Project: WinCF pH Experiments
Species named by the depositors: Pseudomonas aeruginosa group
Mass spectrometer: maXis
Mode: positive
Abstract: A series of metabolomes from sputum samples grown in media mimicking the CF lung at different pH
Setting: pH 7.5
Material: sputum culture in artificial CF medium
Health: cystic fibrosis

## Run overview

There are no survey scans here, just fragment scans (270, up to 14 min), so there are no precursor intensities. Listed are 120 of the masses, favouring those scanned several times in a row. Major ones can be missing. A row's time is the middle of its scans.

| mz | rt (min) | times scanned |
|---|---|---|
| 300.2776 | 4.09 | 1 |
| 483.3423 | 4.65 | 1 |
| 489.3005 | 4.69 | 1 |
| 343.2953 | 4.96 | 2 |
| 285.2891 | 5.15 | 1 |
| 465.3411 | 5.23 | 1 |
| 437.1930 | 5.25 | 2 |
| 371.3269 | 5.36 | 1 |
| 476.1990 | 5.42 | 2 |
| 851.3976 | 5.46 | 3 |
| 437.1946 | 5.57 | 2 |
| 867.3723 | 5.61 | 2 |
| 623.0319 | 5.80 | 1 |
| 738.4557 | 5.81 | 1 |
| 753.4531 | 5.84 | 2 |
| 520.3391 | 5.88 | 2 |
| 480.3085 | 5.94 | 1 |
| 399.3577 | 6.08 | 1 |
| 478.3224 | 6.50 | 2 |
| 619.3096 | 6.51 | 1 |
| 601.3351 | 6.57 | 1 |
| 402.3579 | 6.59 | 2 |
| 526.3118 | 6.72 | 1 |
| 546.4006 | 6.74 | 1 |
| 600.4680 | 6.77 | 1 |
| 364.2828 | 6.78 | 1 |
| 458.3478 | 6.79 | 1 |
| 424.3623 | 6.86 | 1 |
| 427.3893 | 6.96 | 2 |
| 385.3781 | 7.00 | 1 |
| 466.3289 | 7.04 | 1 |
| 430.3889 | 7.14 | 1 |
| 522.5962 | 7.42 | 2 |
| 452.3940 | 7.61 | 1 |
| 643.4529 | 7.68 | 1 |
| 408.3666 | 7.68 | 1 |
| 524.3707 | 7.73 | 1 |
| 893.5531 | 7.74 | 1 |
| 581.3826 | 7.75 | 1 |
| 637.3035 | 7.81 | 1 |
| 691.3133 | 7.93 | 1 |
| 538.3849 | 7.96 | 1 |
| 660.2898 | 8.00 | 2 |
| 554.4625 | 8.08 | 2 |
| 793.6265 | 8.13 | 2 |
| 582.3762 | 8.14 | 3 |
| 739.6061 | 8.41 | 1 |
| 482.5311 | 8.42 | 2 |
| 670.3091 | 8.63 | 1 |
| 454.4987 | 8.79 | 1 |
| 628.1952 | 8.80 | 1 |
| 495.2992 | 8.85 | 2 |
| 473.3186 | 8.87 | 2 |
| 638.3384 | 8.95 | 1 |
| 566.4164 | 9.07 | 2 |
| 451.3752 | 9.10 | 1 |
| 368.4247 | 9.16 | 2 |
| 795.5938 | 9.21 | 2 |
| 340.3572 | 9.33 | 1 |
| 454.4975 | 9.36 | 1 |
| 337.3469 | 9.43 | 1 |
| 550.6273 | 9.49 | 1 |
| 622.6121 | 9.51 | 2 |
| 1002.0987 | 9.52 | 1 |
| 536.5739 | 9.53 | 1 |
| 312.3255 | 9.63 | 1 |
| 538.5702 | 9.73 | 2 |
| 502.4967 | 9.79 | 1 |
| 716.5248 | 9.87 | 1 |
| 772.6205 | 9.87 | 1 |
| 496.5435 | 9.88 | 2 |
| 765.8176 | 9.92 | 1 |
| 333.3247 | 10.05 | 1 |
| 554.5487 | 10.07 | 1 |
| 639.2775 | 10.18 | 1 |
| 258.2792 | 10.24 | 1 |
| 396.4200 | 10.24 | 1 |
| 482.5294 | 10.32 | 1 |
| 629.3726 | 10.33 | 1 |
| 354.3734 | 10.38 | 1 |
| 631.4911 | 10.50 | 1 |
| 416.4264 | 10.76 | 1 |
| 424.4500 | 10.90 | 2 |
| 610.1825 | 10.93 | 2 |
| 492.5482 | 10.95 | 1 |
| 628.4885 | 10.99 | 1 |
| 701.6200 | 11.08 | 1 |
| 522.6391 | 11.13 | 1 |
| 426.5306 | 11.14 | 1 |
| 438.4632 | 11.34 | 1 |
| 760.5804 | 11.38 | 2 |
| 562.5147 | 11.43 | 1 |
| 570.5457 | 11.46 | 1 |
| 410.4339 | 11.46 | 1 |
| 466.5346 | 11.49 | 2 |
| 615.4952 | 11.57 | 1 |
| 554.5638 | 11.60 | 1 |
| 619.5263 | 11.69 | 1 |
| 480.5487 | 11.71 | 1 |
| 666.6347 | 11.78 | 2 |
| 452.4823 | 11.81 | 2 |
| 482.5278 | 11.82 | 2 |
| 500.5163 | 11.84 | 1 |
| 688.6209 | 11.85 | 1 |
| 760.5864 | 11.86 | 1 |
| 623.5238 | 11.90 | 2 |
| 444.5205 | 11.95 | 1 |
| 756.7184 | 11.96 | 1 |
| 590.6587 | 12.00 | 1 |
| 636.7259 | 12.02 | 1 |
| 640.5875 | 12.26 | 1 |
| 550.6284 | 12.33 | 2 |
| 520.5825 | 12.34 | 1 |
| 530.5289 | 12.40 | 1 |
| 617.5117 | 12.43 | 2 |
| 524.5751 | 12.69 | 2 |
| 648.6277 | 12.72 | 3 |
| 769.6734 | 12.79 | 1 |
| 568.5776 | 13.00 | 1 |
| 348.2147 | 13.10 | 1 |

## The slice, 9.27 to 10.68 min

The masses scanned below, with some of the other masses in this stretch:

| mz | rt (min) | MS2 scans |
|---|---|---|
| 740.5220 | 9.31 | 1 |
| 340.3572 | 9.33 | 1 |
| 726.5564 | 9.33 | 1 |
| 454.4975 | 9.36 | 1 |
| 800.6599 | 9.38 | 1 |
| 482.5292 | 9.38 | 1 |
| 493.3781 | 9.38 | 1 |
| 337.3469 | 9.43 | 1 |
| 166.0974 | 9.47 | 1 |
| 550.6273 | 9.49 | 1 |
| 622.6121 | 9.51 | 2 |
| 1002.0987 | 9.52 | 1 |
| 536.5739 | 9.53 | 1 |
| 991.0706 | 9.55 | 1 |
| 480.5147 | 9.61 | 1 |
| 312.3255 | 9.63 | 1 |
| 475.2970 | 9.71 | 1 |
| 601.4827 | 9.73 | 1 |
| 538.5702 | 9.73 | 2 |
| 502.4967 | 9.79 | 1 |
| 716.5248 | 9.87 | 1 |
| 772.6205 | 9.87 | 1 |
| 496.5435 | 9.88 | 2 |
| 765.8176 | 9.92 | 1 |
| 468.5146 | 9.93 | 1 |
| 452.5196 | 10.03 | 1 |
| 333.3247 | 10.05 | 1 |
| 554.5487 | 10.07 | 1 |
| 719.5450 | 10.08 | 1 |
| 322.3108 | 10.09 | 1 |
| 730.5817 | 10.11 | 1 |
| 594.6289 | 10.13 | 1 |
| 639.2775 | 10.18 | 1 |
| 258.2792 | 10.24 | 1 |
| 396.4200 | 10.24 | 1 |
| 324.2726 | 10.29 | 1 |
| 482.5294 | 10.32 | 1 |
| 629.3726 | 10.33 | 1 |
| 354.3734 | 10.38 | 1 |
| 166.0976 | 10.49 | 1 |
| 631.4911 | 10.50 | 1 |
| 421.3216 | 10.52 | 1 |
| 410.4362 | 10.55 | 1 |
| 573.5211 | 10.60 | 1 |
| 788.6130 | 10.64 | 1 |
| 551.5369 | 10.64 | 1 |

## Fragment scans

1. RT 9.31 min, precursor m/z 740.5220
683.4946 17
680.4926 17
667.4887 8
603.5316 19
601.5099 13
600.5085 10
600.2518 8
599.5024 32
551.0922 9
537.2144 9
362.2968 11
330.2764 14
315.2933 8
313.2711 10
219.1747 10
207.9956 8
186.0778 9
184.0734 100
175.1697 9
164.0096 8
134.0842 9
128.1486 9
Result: Ion formula probably C41H75NO8P+. (p = 0.88) Likely class: Glycerophospholipids.

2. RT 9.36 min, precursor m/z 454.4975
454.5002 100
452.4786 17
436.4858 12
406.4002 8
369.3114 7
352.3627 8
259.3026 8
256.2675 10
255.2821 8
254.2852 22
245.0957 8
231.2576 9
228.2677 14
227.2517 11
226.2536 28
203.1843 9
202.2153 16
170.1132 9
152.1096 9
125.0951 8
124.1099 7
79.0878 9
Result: Neutral losses: H2O to 436.4858. Ion formula probably C30H64NO+.

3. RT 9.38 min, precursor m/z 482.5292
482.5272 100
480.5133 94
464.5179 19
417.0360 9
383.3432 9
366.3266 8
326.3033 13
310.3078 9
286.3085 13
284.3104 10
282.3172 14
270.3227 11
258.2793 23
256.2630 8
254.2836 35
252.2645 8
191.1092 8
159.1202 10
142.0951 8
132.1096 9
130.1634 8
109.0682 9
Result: Neutral losses: H2O to 464.5179. Composition C32H68NO+; not identified further. This scan alone may not settle the call.

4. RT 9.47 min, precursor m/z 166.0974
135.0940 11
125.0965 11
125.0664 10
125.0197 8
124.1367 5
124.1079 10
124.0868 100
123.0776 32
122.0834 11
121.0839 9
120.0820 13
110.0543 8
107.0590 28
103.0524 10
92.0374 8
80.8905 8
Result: Neutral losses: C2H2O to 124.0868. Ion formula probably C8H12N3O+. This scan alone may not settle the call.

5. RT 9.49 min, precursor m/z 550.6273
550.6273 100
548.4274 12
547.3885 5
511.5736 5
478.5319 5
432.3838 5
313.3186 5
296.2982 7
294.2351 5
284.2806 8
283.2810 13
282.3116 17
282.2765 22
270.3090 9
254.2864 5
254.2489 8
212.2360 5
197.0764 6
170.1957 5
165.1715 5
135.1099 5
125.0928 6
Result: Ion formula probably C38H80N+.

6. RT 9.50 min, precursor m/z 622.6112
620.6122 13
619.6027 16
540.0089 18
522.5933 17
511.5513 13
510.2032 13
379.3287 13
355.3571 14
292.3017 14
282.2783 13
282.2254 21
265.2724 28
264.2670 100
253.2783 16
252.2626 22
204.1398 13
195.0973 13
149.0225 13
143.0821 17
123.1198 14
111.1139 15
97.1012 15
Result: ceramide; Cer 18:1;O2/22:0; C40H79NO3; [M+H]+.

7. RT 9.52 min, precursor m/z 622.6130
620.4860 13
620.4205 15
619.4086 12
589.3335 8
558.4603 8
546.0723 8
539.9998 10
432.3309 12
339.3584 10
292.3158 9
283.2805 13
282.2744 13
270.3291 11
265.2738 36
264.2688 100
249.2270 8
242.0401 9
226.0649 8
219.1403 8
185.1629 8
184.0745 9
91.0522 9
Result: Likely formula C40H79NO3 ([M+H]+, ion C40H80NO3+).

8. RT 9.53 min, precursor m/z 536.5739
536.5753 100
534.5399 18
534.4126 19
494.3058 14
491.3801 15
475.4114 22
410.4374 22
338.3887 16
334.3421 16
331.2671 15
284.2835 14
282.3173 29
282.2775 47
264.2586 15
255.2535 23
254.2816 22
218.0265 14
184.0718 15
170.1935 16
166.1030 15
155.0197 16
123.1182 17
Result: No confident formula. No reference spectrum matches.

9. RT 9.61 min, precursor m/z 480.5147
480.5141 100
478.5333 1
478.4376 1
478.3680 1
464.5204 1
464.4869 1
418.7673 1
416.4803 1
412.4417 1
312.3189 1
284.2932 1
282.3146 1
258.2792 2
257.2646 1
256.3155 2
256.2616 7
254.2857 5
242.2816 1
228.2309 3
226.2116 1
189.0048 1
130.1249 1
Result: Ion formula probably C32H66NO+.

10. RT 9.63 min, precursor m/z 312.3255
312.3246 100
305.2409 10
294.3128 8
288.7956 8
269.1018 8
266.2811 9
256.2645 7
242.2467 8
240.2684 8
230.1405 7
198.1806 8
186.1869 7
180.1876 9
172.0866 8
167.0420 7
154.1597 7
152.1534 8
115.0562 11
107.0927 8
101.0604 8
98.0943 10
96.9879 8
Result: Ion formula probably C20H42NO+.

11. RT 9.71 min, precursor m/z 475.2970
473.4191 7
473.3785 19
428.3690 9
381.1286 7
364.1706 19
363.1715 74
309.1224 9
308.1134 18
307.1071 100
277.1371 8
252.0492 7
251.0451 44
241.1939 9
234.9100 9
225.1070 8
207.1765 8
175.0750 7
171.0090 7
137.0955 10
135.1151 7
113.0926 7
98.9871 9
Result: Ion formula probably C28H44O4P+. (p = 0.59). Likely class: Organic phosphoric acids and derivatives.
Possible structures for C28H43O4P [M+H]+ (probability): CC(C)(C)CC(C)(C)c1ccc(OP(=O)(O)Oc2ccc(C(C)(C)CC(C)(C)C)cc2)cc1: 0.20 | bis(2,4-ditert-butylphenyl) hydrogen phosphate, CC(C)(C)c1ccc(OP(=O)(O)Oc2ccc(C(C)(C)C)cc2C(C)(C)C)c(C(C)(C)C)c1: 0.08 | other: 0.72

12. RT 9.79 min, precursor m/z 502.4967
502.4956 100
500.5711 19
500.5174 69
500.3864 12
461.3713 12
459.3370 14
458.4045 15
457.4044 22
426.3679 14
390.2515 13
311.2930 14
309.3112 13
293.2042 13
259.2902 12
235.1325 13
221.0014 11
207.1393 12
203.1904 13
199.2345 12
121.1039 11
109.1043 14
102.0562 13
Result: Ion formula probably C32H65NNaO+. Another ion of the same compound would help confirm this. Much of the strong signal is not assigned to this ion.

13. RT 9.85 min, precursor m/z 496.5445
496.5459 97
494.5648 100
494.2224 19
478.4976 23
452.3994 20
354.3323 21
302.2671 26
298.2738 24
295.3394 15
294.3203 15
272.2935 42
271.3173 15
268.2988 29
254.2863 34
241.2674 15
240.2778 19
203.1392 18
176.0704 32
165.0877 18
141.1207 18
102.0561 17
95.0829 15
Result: Ion formula probably C33H70NO+. This scan alone may not settle the call. Much of the strong signal is not assigned to this ion.

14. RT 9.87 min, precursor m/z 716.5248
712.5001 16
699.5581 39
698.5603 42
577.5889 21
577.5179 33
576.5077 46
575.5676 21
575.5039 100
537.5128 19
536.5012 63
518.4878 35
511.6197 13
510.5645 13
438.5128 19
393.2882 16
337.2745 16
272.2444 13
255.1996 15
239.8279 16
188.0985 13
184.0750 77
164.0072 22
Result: Neutral losses: C2H8NO4P to 575.5039. Ion formula probably C39H75NO8P+. (p = 0.74) Likely class: Glycerophospholipids.

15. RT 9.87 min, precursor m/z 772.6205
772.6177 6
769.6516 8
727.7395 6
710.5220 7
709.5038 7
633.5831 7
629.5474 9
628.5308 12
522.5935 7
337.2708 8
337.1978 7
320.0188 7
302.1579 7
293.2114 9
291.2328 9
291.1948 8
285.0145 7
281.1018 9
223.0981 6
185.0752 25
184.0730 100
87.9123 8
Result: ether phosphatidylcholine; PC O-36:2; C44H86NO7P; [M+H]+.

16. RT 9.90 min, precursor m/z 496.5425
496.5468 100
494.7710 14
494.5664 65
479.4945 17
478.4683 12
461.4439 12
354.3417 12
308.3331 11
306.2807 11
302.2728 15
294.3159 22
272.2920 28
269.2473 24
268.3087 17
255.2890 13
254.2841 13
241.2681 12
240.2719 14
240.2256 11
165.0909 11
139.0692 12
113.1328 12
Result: Ion formula probably C33H70NO+. This scan alone may not settle the call. Much of the strong signal is not assigned to this ion.

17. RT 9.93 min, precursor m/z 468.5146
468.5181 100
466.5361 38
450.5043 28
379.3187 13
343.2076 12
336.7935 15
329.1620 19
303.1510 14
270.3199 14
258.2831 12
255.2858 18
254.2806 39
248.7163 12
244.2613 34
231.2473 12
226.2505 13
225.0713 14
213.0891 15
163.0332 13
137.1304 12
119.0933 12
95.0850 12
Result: Neutral losses: H2O to 450.5043. Fragments with one fitting formula: 95.0850 C7H11+. No confident formula. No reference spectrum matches.

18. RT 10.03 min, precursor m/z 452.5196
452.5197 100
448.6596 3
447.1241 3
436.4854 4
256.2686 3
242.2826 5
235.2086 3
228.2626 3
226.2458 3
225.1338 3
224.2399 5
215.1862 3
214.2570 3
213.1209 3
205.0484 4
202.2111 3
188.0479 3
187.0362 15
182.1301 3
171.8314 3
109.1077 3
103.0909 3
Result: Ion formula probably C31H66N+.

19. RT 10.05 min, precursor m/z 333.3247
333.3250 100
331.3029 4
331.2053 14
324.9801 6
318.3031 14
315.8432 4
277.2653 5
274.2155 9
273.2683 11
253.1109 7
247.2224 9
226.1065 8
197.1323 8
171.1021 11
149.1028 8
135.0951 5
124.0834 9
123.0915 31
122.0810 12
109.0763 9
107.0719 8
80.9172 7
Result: Ion formula probably C22H41N2+. This scan alone may not settle the call.

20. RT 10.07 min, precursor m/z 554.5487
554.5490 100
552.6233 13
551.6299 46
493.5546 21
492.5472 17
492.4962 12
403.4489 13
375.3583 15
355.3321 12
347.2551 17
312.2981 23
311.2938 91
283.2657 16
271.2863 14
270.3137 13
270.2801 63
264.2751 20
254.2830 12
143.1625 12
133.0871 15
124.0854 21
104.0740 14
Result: Ion formula probably C35H72NO3+. This scan alone may not settle the call.

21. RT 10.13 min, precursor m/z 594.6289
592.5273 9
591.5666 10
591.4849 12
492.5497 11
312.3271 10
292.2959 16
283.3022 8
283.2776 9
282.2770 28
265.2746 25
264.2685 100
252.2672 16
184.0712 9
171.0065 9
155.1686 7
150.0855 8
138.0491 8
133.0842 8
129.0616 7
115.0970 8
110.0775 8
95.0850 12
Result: Fragments with one fitting formula: 115.0970 C4H11N4+, 95.0850 C7H11+. No confident formula. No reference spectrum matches.

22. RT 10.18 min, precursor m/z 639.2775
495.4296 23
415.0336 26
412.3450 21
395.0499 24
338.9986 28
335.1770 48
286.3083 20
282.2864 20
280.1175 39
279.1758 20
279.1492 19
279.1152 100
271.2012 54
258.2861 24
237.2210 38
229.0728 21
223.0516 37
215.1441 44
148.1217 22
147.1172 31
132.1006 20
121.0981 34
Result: Fragments with one fitting formula: 147.1172 C11H15+. No confident formula. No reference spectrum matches.

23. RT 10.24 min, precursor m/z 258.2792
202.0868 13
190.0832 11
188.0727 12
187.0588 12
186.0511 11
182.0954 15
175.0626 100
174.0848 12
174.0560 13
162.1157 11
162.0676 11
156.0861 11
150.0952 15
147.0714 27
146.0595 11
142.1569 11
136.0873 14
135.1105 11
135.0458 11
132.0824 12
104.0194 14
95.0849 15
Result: Ion formula probably C16H36NO+. Much of the strong signal is not assigned to this ion.

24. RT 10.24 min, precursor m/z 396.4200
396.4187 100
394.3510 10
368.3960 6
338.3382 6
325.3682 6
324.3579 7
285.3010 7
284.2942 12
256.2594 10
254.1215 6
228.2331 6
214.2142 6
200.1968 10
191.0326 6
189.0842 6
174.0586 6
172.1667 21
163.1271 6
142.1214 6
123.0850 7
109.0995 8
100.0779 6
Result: Ion formula probably C26H54NO+.

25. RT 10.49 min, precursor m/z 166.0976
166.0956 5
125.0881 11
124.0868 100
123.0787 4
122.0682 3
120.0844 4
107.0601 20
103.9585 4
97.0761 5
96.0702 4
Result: Likely formula C8H11N3O ([M+H]+, ion C8H12N3O+). (p = 0.97)

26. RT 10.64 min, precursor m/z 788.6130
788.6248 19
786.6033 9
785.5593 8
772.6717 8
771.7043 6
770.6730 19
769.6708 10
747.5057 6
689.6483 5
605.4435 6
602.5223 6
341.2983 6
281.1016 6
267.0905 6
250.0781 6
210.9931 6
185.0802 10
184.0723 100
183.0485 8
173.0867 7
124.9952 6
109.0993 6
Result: Lipid: PC 36:1 (C44H86NO8P, [M+H]+).

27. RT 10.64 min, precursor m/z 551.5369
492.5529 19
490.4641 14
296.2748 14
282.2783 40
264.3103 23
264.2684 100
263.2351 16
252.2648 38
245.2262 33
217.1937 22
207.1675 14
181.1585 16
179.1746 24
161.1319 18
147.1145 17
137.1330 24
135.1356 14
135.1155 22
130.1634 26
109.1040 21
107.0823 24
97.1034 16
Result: Fragments with one fitting formula: 161.1319 C12H17+, 137.1330 C10H17+. No confident formula. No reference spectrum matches.

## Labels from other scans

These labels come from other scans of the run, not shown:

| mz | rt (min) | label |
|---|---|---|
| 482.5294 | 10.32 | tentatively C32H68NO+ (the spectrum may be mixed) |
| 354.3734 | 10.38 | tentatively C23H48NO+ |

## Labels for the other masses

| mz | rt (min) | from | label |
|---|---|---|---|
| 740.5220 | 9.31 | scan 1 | tentatively C41H75NO8P+ |
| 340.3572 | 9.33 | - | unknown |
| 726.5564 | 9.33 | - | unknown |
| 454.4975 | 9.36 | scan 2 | tentatively C30H64NO+ |
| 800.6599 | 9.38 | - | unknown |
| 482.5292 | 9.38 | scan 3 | probably C32H68NO+ |
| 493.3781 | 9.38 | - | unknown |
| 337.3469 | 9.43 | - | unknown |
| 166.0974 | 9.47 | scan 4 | tentatively C8H12N3O+ |
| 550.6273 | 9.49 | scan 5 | tentatively C38H80N+ |
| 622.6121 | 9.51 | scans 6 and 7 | Cer 18:1;O2/22:0, C40H79NO3 [M+H]+ |
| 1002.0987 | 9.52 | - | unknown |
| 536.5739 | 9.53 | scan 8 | unknown |
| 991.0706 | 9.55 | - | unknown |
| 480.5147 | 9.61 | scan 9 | tentatively C32H66NO+ |
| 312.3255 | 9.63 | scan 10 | tentatively C20H42NO+ |
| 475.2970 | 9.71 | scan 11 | tentatively C28H44O4P+ |
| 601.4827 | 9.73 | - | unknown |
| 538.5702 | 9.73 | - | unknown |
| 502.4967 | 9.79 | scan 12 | tentatively C32H65NNaO+ (the spectrum may be mixed) |
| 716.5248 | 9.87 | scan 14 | tentatively C39H75NO8P+ |
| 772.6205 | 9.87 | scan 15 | PC O-36:2, C44H86NO7P [M+H]+ |
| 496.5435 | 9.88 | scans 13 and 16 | tentatively C33H70NO+ (the spectrum may be mixed) |
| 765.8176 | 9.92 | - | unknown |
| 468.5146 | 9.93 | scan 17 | unknown |
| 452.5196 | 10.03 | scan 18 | tentatively C31H66N+ |
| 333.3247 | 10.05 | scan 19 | tentatively C22H41N2+ |
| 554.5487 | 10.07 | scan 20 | tentatively C35H72NO3+ |
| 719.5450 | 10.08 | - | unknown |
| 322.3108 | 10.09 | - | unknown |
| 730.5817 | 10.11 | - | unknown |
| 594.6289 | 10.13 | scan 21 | unknown |
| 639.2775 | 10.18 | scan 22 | unknown |
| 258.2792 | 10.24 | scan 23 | tentatively C16H36NO+ (the spectrum may be mixed) |
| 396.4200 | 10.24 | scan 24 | tentatively C26H54NO+ |
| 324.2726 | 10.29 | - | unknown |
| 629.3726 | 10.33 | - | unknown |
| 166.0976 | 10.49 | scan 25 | probably C8H11N3O [M+H]+ |
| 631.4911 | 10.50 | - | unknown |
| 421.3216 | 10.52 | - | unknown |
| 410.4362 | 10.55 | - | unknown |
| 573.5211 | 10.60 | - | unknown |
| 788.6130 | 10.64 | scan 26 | PC 36:1, C44H86NO8P [M+H]+ |
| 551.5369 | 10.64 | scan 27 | unknown |